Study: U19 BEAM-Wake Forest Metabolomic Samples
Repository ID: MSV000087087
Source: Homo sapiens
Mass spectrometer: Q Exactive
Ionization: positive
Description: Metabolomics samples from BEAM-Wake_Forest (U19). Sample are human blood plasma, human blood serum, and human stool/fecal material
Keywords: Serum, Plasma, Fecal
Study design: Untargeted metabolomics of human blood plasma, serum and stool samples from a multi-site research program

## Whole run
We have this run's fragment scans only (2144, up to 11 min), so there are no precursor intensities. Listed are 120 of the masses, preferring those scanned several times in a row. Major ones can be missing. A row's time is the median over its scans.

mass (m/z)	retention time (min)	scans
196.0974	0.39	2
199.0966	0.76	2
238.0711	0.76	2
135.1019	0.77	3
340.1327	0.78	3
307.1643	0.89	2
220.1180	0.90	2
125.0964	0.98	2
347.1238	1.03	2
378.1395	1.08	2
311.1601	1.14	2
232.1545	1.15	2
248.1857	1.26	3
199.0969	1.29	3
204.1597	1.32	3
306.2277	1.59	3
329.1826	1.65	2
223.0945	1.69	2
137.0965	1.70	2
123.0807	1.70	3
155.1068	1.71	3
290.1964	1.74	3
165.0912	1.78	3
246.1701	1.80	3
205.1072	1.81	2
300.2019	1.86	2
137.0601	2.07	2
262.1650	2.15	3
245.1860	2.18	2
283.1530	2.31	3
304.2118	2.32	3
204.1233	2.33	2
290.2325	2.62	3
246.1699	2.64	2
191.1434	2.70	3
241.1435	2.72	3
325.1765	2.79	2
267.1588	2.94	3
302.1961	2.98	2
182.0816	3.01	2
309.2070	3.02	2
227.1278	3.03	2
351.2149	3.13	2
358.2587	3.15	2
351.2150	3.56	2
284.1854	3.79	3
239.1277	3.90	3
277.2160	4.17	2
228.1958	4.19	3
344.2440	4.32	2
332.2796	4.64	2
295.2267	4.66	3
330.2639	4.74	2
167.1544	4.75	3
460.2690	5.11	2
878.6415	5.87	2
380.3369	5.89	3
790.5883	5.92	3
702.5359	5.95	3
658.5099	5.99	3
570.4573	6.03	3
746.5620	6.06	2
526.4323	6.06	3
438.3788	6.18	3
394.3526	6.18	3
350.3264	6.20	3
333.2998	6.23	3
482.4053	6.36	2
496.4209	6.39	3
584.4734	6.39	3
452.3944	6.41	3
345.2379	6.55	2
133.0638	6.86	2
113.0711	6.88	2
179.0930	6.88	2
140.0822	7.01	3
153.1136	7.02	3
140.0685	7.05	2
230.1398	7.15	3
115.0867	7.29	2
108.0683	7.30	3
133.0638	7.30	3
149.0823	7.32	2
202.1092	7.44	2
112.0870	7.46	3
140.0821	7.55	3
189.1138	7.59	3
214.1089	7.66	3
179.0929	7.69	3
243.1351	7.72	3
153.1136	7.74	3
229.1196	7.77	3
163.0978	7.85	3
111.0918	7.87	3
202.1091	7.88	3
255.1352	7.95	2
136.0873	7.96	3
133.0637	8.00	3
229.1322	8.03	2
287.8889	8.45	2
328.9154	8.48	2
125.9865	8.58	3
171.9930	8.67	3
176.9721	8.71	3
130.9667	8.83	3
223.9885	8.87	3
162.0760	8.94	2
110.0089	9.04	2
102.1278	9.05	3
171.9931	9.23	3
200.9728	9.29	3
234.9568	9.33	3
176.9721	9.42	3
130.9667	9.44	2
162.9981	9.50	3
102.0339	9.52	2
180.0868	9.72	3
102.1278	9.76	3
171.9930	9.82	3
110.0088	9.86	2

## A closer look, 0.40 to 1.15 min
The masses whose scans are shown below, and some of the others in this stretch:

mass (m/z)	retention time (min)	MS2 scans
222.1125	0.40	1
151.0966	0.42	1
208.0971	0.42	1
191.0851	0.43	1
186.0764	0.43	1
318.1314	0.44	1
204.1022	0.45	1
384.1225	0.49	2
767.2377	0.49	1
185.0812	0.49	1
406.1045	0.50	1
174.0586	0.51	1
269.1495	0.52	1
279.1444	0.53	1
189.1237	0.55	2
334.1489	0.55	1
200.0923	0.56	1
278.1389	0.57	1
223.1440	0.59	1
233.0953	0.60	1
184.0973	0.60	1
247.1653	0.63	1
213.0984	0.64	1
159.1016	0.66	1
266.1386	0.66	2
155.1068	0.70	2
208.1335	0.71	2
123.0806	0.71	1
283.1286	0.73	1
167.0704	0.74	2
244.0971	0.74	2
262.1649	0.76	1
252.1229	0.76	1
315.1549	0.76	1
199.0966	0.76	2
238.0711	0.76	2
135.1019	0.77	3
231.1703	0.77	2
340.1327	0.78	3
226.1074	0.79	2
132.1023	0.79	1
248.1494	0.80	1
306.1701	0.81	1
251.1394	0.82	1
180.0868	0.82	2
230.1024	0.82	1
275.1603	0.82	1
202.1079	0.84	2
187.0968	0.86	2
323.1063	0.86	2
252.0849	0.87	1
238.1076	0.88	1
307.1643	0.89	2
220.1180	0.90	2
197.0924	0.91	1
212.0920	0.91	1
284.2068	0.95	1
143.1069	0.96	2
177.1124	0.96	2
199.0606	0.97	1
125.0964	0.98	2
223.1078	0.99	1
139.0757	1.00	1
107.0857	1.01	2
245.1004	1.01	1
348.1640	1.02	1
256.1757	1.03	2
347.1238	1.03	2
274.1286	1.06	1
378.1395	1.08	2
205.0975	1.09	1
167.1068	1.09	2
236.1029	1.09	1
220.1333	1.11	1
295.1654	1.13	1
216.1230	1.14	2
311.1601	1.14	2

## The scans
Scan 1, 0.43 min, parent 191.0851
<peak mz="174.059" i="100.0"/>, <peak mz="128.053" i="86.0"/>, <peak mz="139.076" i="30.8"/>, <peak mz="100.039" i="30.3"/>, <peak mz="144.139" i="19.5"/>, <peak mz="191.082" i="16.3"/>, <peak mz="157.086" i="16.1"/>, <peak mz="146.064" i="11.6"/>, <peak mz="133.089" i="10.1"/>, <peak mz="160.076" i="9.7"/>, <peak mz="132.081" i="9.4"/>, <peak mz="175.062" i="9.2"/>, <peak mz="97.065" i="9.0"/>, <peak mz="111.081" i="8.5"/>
Best ion formula, uncertain: C7H15N2O2S+. Confidence 0.82.
Candidates for C7H14N2O2S [M+H]+, with the chance of each: 2-(3-aminopropyl)-1,3-thiazolidine-4-carboxylic acid, NCCCC1NC(C(=O)O)CS1 (0.09); CC1(C)SC(CN)NC1C(=O)O (0.04); other (0.87)
Peak formulas, by exact mass: 97.065: C6H9O+; 100.039: C4H6NO2+; 111.081: C7H11O+; 128.053: C6H10NS+; 146.064: C6H12NOS+; 174.059: C7H12NO2S+

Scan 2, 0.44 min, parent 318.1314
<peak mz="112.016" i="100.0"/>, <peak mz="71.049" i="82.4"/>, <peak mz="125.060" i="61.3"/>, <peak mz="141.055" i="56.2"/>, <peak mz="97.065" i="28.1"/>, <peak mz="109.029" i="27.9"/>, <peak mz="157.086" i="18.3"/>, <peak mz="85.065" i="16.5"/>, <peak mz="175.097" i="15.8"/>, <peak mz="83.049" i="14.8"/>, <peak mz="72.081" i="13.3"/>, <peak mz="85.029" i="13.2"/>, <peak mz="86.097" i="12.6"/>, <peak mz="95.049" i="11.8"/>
C15H21NNaO5+; most likely C15H21NO5 as [M+Na]+. No structure assigned. This ion alone may not settle the call. Confidence 0.79.
Peak formulas, by exact mass: 71.049: C4H7O+; 72.081: C4H10N+; 83.049: C5H7O+; 85.029: C4H5O2+; 85.065: C5H9O+; 86.097: C5H12N+; 95.049: C6H7O+; 97.065: C6H9O+; 109.029: C6H5O2+; 125.060: C7H9O2+; 141.055: C7H9O3+; 157.086: C8H13O3+; 175.097: C8H15O4+

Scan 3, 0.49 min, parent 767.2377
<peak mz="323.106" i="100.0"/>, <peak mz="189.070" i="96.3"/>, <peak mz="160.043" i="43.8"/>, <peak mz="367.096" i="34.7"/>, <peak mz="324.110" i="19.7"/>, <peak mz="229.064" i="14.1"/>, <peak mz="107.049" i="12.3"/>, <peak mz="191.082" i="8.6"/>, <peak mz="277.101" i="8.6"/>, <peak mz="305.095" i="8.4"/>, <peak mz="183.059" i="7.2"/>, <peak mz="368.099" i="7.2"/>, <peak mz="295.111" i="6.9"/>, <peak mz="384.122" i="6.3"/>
Best ion formula, uncertain: C32H43N6O12S2+. Confidence 0.90.
Peak formulas, by exact mass: 107.049: C7H7O+; 160.043: C6H10NO2S+; 183.059: C8H11N2OS+; 191.082: C10H11N2O2+; 295.111: C14H19N2O3S+; 323.106: C15H19N2O4S+

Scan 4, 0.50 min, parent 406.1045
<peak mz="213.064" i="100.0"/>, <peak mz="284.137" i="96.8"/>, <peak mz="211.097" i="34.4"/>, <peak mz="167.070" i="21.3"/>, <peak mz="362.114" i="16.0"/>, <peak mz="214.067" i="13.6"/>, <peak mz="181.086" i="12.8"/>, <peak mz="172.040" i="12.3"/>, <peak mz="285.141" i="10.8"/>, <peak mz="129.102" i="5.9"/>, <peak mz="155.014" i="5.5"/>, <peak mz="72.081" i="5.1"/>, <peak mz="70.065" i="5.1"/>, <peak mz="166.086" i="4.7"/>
Best ion formula, uncertain: C16H21N3NaO6S+. Confidence 0.57.
Candidates for C16H21N3O6S [M+Na]+, with the chance of each: amoxicilloic acid, CC1(C)SC(C(NC(=O)C(N)c2ccc(O)cc2)C(=O)O)NC1C(=O)O (0.45); other (0.55)
Peak formulas, by exact mass: 70.065: C4H8N+; 72.081: C4H10N+; 129.102: C6H13N2O+; 166.086: C9H12NO2+; 167.070: C9H11O3+; 181.086: C10H13O3+; 211.097: C11H15O4+; 213.064: C10H10N2NaO2+; 284.137: C14H19N3NaO2+; 362.114: C15H21N3NaO4S+

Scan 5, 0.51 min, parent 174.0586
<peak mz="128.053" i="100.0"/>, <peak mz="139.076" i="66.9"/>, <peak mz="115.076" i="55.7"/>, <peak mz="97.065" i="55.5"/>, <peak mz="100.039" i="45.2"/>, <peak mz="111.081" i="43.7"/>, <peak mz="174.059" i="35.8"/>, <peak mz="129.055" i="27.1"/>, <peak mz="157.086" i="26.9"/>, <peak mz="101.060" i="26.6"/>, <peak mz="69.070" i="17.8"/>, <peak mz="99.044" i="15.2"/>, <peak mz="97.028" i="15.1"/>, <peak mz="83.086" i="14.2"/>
Best ion formula, uncertain: C7H12NO2S+. Confidence 0.57.
Peak formulas, by exact mass: 69.070: C5H9+; 83.086: C6H11+; 97.028: C5H5O2+; 97.065: C6H9O+; 99.044: C5H7O2+; 100.039: C4H6NO2+; 101.060: C5H9O2+; 111.081: C7H11O+; 115.076: C6H11O2+; 128.053: C6H10NS+; 174.059: precursor

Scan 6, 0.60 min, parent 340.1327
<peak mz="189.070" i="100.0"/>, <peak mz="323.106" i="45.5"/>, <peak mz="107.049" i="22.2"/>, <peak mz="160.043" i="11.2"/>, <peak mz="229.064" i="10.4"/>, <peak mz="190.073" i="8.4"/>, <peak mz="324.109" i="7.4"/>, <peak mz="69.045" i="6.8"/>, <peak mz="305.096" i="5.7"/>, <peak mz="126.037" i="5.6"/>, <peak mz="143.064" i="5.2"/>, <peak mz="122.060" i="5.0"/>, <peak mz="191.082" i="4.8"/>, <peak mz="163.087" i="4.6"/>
Best ion formula, uncertain: C15H22N3O4S+. Confidence 0.89.
Peak formulas, by exact mass: 69.045: C3H5N2+; 107.049: C7H7O+; 122.060: C7H8NO+; 126.037: C6H8NS+; 143.064: C6H11N2S+; 160.043: C6H10NO2S+; 163.087: C9H11N2O+; 189.070: C7H13N2O2S+; 191.082: C10H11N2O2+; 229.064: C9H13N2O3S+; 305.096: C15H17N2O3S+; 323.106: C15H19N2O4S+

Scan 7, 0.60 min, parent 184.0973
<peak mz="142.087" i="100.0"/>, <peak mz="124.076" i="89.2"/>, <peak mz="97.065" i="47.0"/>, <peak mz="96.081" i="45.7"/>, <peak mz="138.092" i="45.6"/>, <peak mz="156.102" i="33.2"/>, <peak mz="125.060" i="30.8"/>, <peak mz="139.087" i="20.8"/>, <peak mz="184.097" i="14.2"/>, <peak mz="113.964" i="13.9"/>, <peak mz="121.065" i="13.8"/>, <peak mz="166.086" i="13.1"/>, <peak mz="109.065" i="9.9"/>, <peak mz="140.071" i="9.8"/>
Composition C9H14NO3+; not identified further. Confidence 0.99.
Peak formulas, by exact mass: 96.081: C6H10N+; 97.065: C6H9O+; 109.065: C7H9O+; 121.065: C8H9O+; 124.076: C7H10NO+; 125.060: C7H9O2+; 138.092: C8H12NO+; 140.071: C7H10NO2+; 142.087: C7H12NO2+; 156.102: C8H14NO2+; 166.086: C9H12NO2+; 184.097: precursor

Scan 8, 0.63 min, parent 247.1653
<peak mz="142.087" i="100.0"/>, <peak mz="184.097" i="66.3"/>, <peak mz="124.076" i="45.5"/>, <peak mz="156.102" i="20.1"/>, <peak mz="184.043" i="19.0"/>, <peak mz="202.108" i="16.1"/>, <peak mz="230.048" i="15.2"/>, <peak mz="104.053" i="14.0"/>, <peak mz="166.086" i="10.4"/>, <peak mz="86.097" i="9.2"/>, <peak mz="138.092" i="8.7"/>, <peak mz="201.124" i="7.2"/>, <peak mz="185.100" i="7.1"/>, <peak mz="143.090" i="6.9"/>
Best ion formula, uncertain: C11H23N2O4+. Confidence 0.78.
Peak formulas, by exact mass: 86.097: C5H12N+; 124.076: C7H10NO+; 138.092: C8H12NO+; 142.087: C7H12NO2+; 156.102: C8H14NO2+; 166.086: C9H12NO2+; 184.097: C9H14NO3+; 201.124: C9H17N2O3+; 202.108: C9H16NO4+

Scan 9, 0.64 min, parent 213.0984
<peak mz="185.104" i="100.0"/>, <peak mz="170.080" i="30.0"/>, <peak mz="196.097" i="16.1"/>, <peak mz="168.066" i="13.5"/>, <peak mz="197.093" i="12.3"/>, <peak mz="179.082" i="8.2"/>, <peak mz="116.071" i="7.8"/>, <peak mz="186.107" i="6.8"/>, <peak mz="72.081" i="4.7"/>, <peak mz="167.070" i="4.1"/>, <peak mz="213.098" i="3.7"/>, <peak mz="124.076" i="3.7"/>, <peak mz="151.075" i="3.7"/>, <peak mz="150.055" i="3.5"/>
C8H13N4O3+; most likely C8H12N4O3 as [M+H]+. No structure assigned. Confidence 0.91.
Candidates for C8H12N4O3 [M+H]+, with the chance of each: CN(C=O)c1c(N)n(C)c(=O)n(C)c1=O (0.48); other (0.52)
Peak formulas, by exact mass: 72.081: C4H10N+; 116.071: C5H10NO2+; 170.080: C6H10N4O2+•; 185.104: C7H13N4O2+; 213.098: precursor

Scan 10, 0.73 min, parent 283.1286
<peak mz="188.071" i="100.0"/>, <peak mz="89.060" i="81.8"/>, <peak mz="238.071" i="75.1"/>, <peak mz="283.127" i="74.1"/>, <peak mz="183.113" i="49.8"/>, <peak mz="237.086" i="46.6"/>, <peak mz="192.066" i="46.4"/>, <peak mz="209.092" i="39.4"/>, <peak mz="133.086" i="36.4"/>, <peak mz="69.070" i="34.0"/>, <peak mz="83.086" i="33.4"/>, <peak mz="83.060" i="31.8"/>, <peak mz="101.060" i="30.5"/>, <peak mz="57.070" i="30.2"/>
Best ion formula, uncertain: C13H19N2O5+. Confidence 0.66.
Peak formulas, by exact mass: 57.070: C4H9+; 69.070: C5H9+; 83.060: C4H7N2+; 83.086: C6H11+; 89.060: C4H9O2+; 101.060: C5H9O2+; 133.086: C6H13O3+; 183.113: C9H15N2O2+; 188.071: C11H10NO2+; 192.066: C10H10NO3+; 209.092: C10H13N2O3+; 237.086: C11H13N2O4+; 238.071: C11H12NO5+; 283.127: precursor

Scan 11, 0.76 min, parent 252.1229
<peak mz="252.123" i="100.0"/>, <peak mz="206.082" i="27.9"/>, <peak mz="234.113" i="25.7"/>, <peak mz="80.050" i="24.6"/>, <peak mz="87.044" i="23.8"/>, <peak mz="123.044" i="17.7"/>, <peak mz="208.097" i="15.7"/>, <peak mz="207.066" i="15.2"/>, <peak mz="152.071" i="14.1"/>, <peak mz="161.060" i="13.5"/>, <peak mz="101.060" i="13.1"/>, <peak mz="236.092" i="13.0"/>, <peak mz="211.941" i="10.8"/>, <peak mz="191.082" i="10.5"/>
Composition C13H18NO4+; not identified further. Confidence 0.98.
Candidates for C13H17NO4 [M+H]+, with the chance of each: CCC(C)N1CC23C=CC(O2)C(C(=O)O)C3C1=O (0.07); Lecanicilliumin D, CC(C)=C1NC(=O)C(O)(C2C=COC(C)C2)C1=O (0.06); other (0.87)
Peak formulas, by exact mass: 80.050: C5H6N+; 87.044: C4H7O2+; 101.060: C5H9O2+; 123.044: C7H7O2+; 152.071: C8H10NO2+; 161.060: C10H9O2+; 206.082: C11H12NO3+; 207.066: C11H11O4+; 208.097: C11H14NO3+; 234.113: C13H16NO3+; 236.092: C12H14NO4+; 252.123: precursor

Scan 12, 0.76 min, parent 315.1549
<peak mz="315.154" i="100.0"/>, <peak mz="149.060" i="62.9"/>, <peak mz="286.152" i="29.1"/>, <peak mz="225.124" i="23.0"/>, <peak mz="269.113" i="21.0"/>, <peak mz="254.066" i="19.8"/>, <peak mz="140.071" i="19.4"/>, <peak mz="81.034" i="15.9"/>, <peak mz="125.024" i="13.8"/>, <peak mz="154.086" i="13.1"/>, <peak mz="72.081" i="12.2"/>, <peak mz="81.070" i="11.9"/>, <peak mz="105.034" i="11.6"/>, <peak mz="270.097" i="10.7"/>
Composition C14H23N2O6+; not identified further. Confidence 0.97.
Peak formulas, by exact mass: 72.081: C4H10N+; 81.034: C5H5O+; 81.070: C6H9+; 105.034: C7H5O+; 125.024: C6H5O3+; 140.071: C7H10NO2+; 149.060: C9H9O2+; 154.086: C8H12NO2+; 225.124: C11H17N2O3+; 269.113: C12H17N2O5+; 270.097: C12H16NO6+; 286.152: C13H22N2O5+•; 315.154: precursor

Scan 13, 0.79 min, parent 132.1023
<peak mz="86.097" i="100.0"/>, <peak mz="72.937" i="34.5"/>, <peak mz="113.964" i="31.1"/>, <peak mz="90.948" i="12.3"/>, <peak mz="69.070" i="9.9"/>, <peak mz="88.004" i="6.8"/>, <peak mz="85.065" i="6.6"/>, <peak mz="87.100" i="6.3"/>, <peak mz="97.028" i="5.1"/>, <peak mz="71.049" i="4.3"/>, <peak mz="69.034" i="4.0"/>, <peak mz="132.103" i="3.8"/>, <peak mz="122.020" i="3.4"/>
C6H14NO2+; most likely C6H13NO2 as [M+H]+. No structure assigned. Confidence 0.97. Class: Carboxylic acids and derivatives.
Candidates for C6H13NO2 [M+H]+, with the chance of each: Leucine, CC(C)CC(N)C(=O)O (0.11); Isoleucine, CCC(C)C(N)C(=O)O (0.11); Norleucine, CCCCC(N)C(=O)O (0.05); other (0.73)
Peak formulas, by exact mass: 69.070: C5H9+; 71.049: C4H7O+; 85.065: C5H9O+; 86.097: C5H12N+; 132.103: precursor

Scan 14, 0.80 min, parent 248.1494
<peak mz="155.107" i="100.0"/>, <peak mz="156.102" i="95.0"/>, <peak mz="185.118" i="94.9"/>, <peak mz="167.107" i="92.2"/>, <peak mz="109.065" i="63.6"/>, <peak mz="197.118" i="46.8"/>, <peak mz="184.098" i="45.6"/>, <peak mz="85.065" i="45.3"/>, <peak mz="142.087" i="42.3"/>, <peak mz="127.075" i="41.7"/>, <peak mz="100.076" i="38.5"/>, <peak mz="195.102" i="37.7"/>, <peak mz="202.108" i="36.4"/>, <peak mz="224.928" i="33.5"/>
Composition C11H22NO5+; not identified further. Confidence 1.00.
Peak formulas, by exact mass: 85.065: C5H9O+; 109.065: C7H9O+; 127.075: C7H11O2+; 155.107: C9H15O2+; 156.102: C8H14NO2+; 167.107: C10H15O2+; 184.098: C9H14NO3+; 185.118: C10H17O3+; 195.102: C11H15O3+; 202.108: C9H16NO4+

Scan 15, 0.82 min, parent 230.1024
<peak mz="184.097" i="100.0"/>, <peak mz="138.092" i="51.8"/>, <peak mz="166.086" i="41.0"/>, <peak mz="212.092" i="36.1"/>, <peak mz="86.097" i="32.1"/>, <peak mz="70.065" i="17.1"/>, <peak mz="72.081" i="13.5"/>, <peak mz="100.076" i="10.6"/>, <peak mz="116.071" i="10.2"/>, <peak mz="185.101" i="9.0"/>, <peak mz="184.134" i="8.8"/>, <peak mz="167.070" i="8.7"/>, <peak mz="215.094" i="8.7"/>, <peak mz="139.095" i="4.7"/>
Composition C10H16NO5+; not identified further. Confidence 1.00. Class: Carboxylic acids and derivatives.
Peak formulas, by exact mass: 70.065: C4H8N+; 72.081: C4H10N+; 86.097: C5H12N+; 100.076: C5H10NO+; 116.071: C5H10NO2+; 138.092: C8H12NO+; 166.086: C9H12NO2+; 167.070: C9H11O3+; 184.097: C9H14NO3+; 212.092: C10H14NO4+

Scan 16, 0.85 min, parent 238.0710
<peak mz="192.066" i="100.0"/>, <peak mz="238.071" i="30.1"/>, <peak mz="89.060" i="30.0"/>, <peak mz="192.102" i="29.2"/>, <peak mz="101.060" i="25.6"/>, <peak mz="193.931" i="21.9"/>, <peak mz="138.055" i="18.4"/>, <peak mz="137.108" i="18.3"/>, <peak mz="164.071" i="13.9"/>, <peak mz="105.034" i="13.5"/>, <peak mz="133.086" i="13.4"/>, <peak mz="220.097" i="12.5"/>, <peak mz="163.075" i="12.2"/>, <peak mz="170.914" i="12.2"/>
C11H12NO5+; most likely C11H11NO5 as [M+H]+. No structure assigned. Confidence 0.97.
Peak formulas, by exact mass: 101.060: C5H9O2+; 105.034: C7H5O+; 138.055: C7H8NO2+; 163.075: C10H11O2+; 164.071: C9H10NO2+; 192.066: C10H10NO3+; 238.071: precursor

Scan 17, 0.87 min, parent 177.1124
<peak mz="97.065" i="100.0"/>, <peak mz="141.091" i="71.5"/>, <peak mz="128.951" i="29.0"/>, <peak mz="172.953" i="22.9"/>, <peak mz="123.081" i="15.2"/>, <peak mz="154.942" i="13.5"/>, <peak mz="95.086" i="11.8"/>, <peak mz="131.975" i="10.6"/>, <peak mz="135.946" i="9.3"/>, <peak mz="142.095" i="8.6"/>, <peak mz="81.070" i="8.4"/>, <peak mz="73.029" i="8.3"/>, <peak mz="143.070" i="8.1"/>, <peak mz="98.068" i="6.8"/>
C8H17O4+; most likely C8H16O4 as [M+H]+. No structure assigned. Confidence 0.91.
Candidates for C8H16O4 [M+H]+, with the chance of each: CC(O)C1(O)CCC(O)OC1C (in silico) (0.18); 2,3-Dihydropyrenophorolic acid, CC(O)CCC(O)CCC(=O)O (0.04); other (0.78)
Peak formulas, by exact mass: 73.029: C3H5O2+; 81.070: C6H9+; 95.086: C7H11+; 97.065: C6H9O+; 123.081: C8H11O+; 141.091: C8H13O2+; 143.070: C7H11O3+

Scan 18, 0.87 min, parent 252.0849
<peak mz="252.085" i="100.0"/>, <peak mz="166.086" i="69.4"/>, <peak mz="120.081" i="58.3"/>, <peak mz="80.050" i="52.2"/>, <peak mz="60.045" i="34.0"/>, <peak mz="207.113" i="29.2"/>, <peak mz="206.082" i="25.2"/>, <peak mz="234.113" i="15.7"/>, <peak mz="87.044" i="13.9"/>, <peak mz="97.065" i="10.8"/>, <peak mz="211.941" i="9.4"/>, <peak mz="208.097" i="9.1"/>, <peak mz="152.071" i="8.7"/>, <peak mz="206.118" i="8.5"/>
Best ion formula, uncertain: C10H15NNaO5+. This ion alone may not settle the call. Confidence 0.70.
Peak formulas, by exact mass: 60.045: C2H6NO+; 80.050: C5H6N+; 87.044: C4H7O2+; 97.065: C6H9O+; 120.081: C8H10N+; 152.071: C8H10NO2+; 166.086: C9H12NO2+; 252.085: precursor

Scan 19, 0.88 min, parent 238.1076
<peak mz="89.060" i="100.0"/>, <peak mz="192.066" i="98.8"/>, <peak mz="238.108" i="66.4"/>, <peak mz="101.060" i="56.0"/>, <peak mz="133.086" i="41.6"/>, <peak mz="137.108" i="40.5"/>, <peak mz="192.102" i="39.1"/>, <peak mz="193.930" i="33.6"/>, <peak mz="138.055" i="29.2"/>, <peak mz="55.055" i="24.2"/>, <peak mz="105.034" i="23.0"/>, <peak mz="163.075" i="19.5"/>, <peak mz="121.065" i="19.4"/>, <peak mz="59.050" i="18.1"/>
C12H16NO4+; most likely C12H15NO4 as [M+H]+. No structure assigned. Confidence 0.84.
Peak formulas, by exact mass: 55.055: C4H7+; 59.050: C3H7O+; 89.060: C4H9O2+; 101.060: C5H9O2+; 105.034: C7H5O+; 121.065: C8H9O+; 133.086: C6H13O3+; 138.055: C7H8NO2+; 163.075: C10H11O2+; 192.066: C10H10NO3+; 192.102: C11H14NO2+; 238.108: precursor

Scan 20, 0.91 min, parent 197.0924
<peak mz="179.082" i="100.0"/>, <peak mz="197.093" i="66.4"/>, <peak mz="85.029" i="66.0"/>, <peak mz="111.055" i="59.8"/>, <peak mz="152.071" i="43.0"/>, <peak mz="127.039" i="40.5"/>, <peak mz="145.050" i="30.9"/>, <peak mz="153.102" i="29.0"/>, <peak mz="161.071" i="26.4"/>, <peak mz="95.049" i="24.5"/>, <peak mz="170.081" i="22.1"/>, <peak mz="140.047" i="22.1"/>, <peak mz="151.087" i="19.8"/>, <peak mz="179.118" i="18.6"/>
Formula C9H12N2O3 ([M+H]+), rings plus double bonds: 5. No structure assigned.
Peak formulas, by exact mass: 85.029: C4H5O2+; 95.049: C6H7O+; 111.055: C5H7N2O+; 127.039: C6H7O3+; 140.047: C7H8O3+•; 151.087: C8H11N2O+; 152.071: C8H10NO2+; 153.102: C8H13N2O+; 161.071: C9H9N2O+; 170.081: C8H12NO3+; 179.082: C9H11N2O2+; 197.093: precursor

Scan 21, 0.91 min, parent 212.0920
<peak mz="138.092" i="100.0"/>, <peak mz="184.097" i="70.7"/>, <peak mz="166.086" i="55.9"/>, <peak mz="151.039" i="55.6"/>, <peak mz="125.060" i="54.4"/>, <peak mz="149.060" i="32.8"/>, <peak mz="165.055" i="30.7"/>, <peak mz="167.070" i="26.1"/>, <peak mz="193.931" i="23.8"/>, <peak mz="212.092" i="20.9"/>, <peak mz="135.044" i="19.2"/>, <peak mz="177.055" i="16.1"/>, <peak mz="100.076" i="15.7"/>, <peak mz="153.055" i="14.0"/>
Composition C10H14NO4+; not identified further. Confidence 1.00.
Peak formulas, by exact mass: 100.076: C5H10NO+; 125.060: C7H9O2+; 135.044: C8H7O2+; 138.092: C8H12NO+; 149.060: C9H9O2+; 151.039: C8H7O3+; 153.055: C8H9O3+; 165.055: C9H9O3+; 166.086: C9H12NO2+; 167.070: C9H11O3+; 177.055: C10H9O3+; 184.097: C9H14NO3+; 212.092: precursor

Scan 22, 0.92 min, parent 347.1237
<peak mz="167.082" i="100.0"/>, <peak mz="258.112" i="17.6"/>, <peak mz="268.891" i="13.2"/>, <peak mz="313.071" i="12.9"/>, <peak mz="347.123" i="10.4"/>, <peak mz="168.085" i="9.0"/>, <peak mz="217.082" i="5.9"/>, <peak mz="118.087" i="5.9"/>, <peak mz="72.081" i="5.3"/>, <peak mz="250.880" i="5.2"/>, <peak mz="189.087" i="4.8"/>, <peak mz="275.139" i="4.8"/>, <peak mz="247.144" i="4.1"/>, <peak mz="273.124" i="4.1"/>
C17H19N2O6+; most likely C17H18N2O6 as [M+H]+. No structure assigned. Confidence 0.73.
Peak formulas, by exact mass: 72.081: C4H10N+; 118.087: C5H12NO2+; 167.082: C8H11N2O2+; 189.087: C7H13N2O4+; 217.082: C8H13N2O5+; 247.144: C14H19N2O2+; 258.112: C15H16NO3+; 273.124: C15H17N2O3+; 275.139: C15H19N2O3+; 347.123: precursor

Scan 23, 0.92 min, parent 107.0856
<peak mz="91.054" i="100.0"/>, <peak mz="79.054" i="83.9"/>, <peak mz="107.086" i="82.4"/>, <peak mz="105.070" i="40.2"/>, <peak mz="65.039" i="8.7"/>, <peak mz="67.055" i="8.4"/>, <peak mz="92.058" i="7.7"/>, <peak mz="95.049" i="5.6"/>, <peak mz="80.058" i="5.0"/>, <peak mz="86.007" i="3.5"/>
Composition C8H11+; not identified further. Confidence 1.00.
Peak formulas, by exact mass: 65.039: C5H5+; 67.055: C5H7+; 79.054: C6H7+; 91.054: C7H7+; 107.086: precursor

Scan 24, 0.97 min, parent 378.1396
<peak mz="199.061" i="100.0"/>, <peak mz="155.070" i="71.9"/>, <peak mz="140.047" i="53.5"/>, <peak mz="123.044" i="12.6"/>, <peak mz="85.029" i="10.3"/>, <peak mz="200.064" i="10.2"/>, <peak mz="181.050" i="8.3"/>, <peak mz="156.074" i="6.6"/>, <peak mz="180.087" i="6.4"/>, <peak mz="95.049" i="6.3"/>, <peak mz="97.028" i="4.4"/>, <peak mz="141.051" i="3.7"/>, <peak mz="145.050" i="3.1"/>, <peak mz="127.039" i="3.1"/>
[M+NH4]+ of C15H20O10: Glucosyringic acid, COc1cc(C(=O)O)cc(OC)c1OC1OC(CO)C(O)C(O)C1O, or an isomer much like it. Confidence 0.94.
Candidates for C15H20O10 [M+NH4]+, with the chance of each: Glucosyringic acid, COc1cc(C(=O)O)cc(OC)c1OC1OC(CO)C(O)C(O)C1O (0.40); Benzoic acid + 1O, 2MeO, O-Hex, COc1cc(C(=O)OC2OC(CO)C(O)C(O)C2O)cc(OC)c1O (0.12); other (0.48)
Peak formulas, by exact mass: 85.029: C4H5O2+; 95.049: C6H7O+; 97.028: C5H5O2+; 123.044: C7H7O2+; 140.047: C7H8O3+•; 155.070: C8H11O3+; 180.087: C6H14NO5+; 181.050: C9H9O4+; 199.061: C9H11O5+

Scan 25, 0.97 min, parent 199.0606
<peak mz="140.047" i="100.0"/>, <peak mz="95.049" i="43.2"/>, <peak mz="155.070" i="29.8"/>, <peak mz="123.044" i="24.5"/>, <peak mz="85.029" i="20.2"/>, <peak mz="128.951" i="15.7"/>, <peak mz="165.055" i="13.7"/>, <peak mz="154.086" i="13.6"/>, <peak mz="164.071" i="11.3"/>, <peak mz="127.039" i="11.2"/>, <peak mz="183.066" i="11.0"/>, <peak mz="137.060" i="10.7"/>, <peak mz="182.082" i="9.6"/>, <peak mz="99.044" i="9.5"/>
C9H11O5+; most likely C9H10O5 as [M+H]+. No structure assigned. Confidence 0.98.
Candidates for C9H10O5 [M+H]+, with the chance of each: Syringic acid, COc1cc(C(=O)O)cc(OC)c1O (0.15); 3-Hydroxy-4,5-dimethoxybenzoic acid, COc1cc(C(=O)O)cc(O)c1OC (0.10); other (0.75)
Peak formulas, by exact mass: 85.029: C4H5O2+; 95.049: C6H7O+; 99.044: C5H7O2+; 123.044: C7H7O2+; 127.039: C6H7O3+; 137.060: C8H9O2+; 140.047: C7H8O3+•; 155.070: C8H11O3+

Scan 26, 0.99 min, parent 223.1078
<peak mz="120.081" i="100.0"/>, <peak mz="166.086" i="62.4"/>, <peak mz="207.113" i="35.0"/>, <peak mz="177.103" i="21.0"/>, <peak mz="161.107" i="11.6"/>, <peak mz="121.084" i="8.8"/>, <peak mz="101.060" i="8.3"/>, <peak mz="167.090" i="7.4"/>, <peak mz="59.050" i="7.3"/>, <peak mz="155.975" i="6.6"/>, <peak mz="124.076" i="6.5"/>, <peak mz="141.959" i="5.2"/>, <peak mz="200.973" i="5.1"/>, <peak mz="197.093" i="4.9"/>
Level 3: C11H14N2O3 | [M+H]+ | Glycyl-L-phenylalanine or isomer | c1ccccc1CC(NC(=O)CN)C(=O)O.
Peak formulas, by exact mass: 120.081: C8H10N+; 166.086: C9H12NO2+; 177.103: C10H13N2O+

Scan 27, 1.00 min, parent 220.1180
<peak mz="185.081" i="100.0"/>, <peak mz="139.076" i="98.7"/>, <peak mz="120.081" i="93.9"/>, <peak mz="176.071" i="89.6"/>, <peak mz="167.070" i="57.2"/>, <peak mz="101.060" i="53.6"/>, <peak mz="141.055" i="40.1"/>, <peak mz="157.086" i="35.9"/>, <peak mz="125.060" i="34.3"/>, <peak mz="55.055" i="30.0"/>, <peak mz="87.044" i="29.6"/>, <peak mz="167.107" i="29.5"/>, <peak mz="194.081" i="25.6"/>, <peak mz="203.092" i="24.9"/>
Composition C9H18NO5+; not identified further. Confidence 0.99.
Peak formulas, by exact mass: 55.055: C4H7+; 87.044: C4H7O2+; 101.060: C5H9O2+; 125.060: C7H9O2+; 139.076: C8H11O2+; 141.055: C7H9O3+; 157.086: C8H13O3+; 167.070: C9H11O3+; 185.081: C9H13O4+; 203.092: C9H15O5+

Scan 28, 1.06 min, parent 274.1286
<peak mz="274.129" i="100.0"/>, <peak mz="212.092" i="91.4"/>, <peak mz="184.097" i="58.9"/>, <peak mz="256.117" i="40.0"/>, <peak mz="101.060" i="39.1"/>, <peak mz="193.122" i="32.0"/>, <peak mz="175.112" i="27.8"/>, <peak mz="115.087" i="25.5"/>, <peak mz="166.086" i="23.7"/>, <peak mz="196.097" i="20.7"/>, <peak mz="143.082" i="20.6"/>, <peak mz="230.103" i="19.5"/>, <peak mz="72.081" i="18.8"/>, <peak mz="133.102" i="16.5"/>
C12H20NO6+; most likely C12H19NO6 as [M+H]+. No structure assigned. Confidence 0.84.
Peak formulas, by exact mass: 72.081: C4H10N+; 101.060: C5H9O2+; 133.102: C10H13+; 166.086: C9H12NO2+; 184.097: C9H14NO3+; 196.097: C10H14NO3+; 212.092: C10H14NO4+; 230.103: C10H16NO5+; 256.117: C12H18NO5+; 274.129: precursor

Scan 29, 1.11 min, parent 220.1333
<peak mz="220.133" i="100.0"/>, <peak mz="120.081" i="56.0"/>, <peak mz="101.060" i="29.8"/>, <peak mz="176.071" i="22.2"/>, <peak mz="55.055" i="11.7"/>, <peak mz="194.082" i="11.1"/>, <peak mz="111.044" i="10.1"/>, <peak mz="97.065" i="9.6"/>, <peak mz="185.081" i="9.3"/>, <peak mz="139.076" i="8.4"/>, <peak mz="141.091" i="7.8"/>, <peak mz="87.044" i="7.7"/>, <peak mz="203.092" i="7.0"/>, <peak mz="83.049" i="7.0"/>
Composition C13H18NO2+; not identified further. Confidence 0.93.
Peak formulas, by exact mass: 55.055: C4H7+; 83.049: C5H7O+; 87.044: C4H7O2+; 97.065: C6H9O+; 101.060: C5H9O2+; 111.044: C6H7O2+; 120.081: C8H10N+; 139.076: C8H11O2+; 141.091: C8H13O2+; 176.071: C10H10NO2+; 220.133: precursor

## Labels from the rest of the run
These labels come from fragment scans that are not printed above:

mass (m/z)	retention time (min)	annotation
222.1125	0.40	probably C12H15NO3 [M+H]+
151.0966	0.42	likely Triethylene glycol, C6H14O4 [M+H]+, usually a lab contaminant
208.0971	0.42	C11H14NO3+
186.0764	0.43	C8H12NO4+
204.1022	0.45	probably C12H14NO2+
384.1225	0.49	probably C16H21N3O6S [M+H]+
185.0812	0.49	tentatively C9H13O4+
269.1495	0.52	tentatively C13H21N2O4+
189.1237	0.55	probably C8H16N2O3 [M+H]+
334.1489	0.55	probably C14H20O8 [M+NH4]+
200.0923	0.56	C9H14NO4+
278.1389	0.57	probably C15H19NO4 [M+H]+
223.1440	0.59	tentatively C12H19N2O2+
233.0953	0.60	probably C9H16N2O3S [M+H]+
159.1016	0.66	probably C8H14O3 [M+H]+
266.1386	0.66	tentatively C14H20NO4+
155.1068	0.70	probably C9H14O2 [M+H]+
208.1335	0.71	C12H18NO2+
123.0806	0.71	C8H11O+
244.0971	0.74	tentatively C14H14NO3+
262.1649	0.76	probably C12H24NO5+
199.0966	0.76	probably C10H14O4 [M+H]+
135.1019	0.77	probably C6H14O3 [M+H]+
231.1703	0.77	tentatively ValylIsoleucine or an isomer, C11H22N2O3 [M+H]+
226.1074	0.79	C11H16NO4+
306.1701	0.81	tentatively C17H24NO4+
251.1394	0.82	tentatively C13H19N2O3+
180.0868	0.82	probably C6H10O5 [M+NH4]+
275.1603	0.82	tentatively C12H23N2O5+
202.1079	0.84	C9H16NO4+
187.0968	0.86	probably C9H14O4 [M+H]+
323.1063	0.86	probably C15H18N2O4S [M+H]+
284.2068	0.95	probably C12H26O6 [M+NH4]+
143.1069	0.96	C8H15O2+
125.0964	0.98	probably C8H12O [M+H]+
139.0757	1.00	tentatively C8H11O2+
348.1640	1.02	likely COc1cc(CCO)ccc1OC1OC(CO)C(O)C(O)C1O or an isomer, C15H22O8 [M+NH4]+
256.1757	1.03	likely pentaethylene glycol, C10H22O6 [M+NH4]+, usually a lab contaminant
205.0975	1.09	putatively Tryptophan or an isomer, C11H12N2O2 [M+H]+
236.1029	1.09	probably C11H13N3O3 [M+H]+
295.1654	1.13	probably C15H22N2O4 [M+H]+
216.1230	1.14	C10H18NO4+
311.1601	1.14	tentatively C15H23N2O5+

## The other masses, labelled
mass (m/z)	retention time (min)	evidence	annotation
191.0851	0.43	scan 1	tentatively C7H15N2O2S+
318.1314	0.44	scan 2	probably C15H21NO5 [M+Na]+
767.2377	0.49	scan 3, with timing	probably [2M+H]+ of the molecule that gives 384.1225 (C16H21N3O6S)
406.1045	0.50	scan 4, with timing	probably [M+Na]+ of the molecule that gives 384.1225 (C16H21N3O6S)
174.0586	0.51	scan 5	tentatively C7H12NO2S+
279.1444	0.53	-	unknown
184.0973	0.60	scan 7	C9H14NO3+
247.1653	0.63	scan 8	tentatively C11H23N2O4+
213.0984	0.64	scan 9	probably C8H12N4O3 [M+H]+
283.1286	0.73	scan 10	tentatively C13H19N2O5+
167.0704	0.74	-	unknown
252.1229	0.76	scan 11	C13H18NO4+
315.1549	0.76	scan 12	C14H23N2O6+
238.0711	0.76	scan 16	probably C11H11NO5 [M+H]+
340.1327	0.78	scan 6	tentatively C15H22N3O4S+
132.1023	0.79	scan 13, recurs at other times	probably C6H13NO2 [M+H]+ (perhaps background, or a peak's tail)
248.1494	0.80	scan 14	C11H22NO5+
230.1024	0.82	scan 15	C10H16NO5+
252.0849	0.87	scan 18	tentatively C10H15NNaO5+
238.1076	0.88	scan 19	probably C12H15NO4 [M+H]+
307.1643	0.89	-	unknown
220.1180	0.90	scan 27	C9H18NO5+
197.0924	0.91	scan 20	probably C9H12N2O3 [M+H]+
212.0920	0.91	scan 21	C10H14NO4+
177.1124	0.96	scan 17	probably C8H16O4 [M+H]+
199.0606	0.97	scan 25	probably C9H10O5 [M+H]+
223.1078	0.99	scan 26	tentatively Glycyl-L-phenylalanine or an isomer, C11H14N2O3 [M+H]+
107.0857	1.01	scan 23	C8H11+
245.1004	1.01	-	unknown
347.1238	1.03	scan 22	probably C17H18N2O6 [M+H]+
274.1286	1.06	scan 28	probably C12H19NO6 [M+H]+
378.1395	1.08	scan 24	Glucosyringic acid or an isomer, C15H20O10 [M+NH4]+
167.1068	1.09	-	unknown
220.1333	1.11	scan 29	C13H18NO2+

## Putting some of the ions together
- At 0.49 min, 3 masses probably come from one molecule, C16H21N3O6S: 384.1225 [M+H]+, 406.1045 [M+Na]+ and 767.2377 [2M+H]+.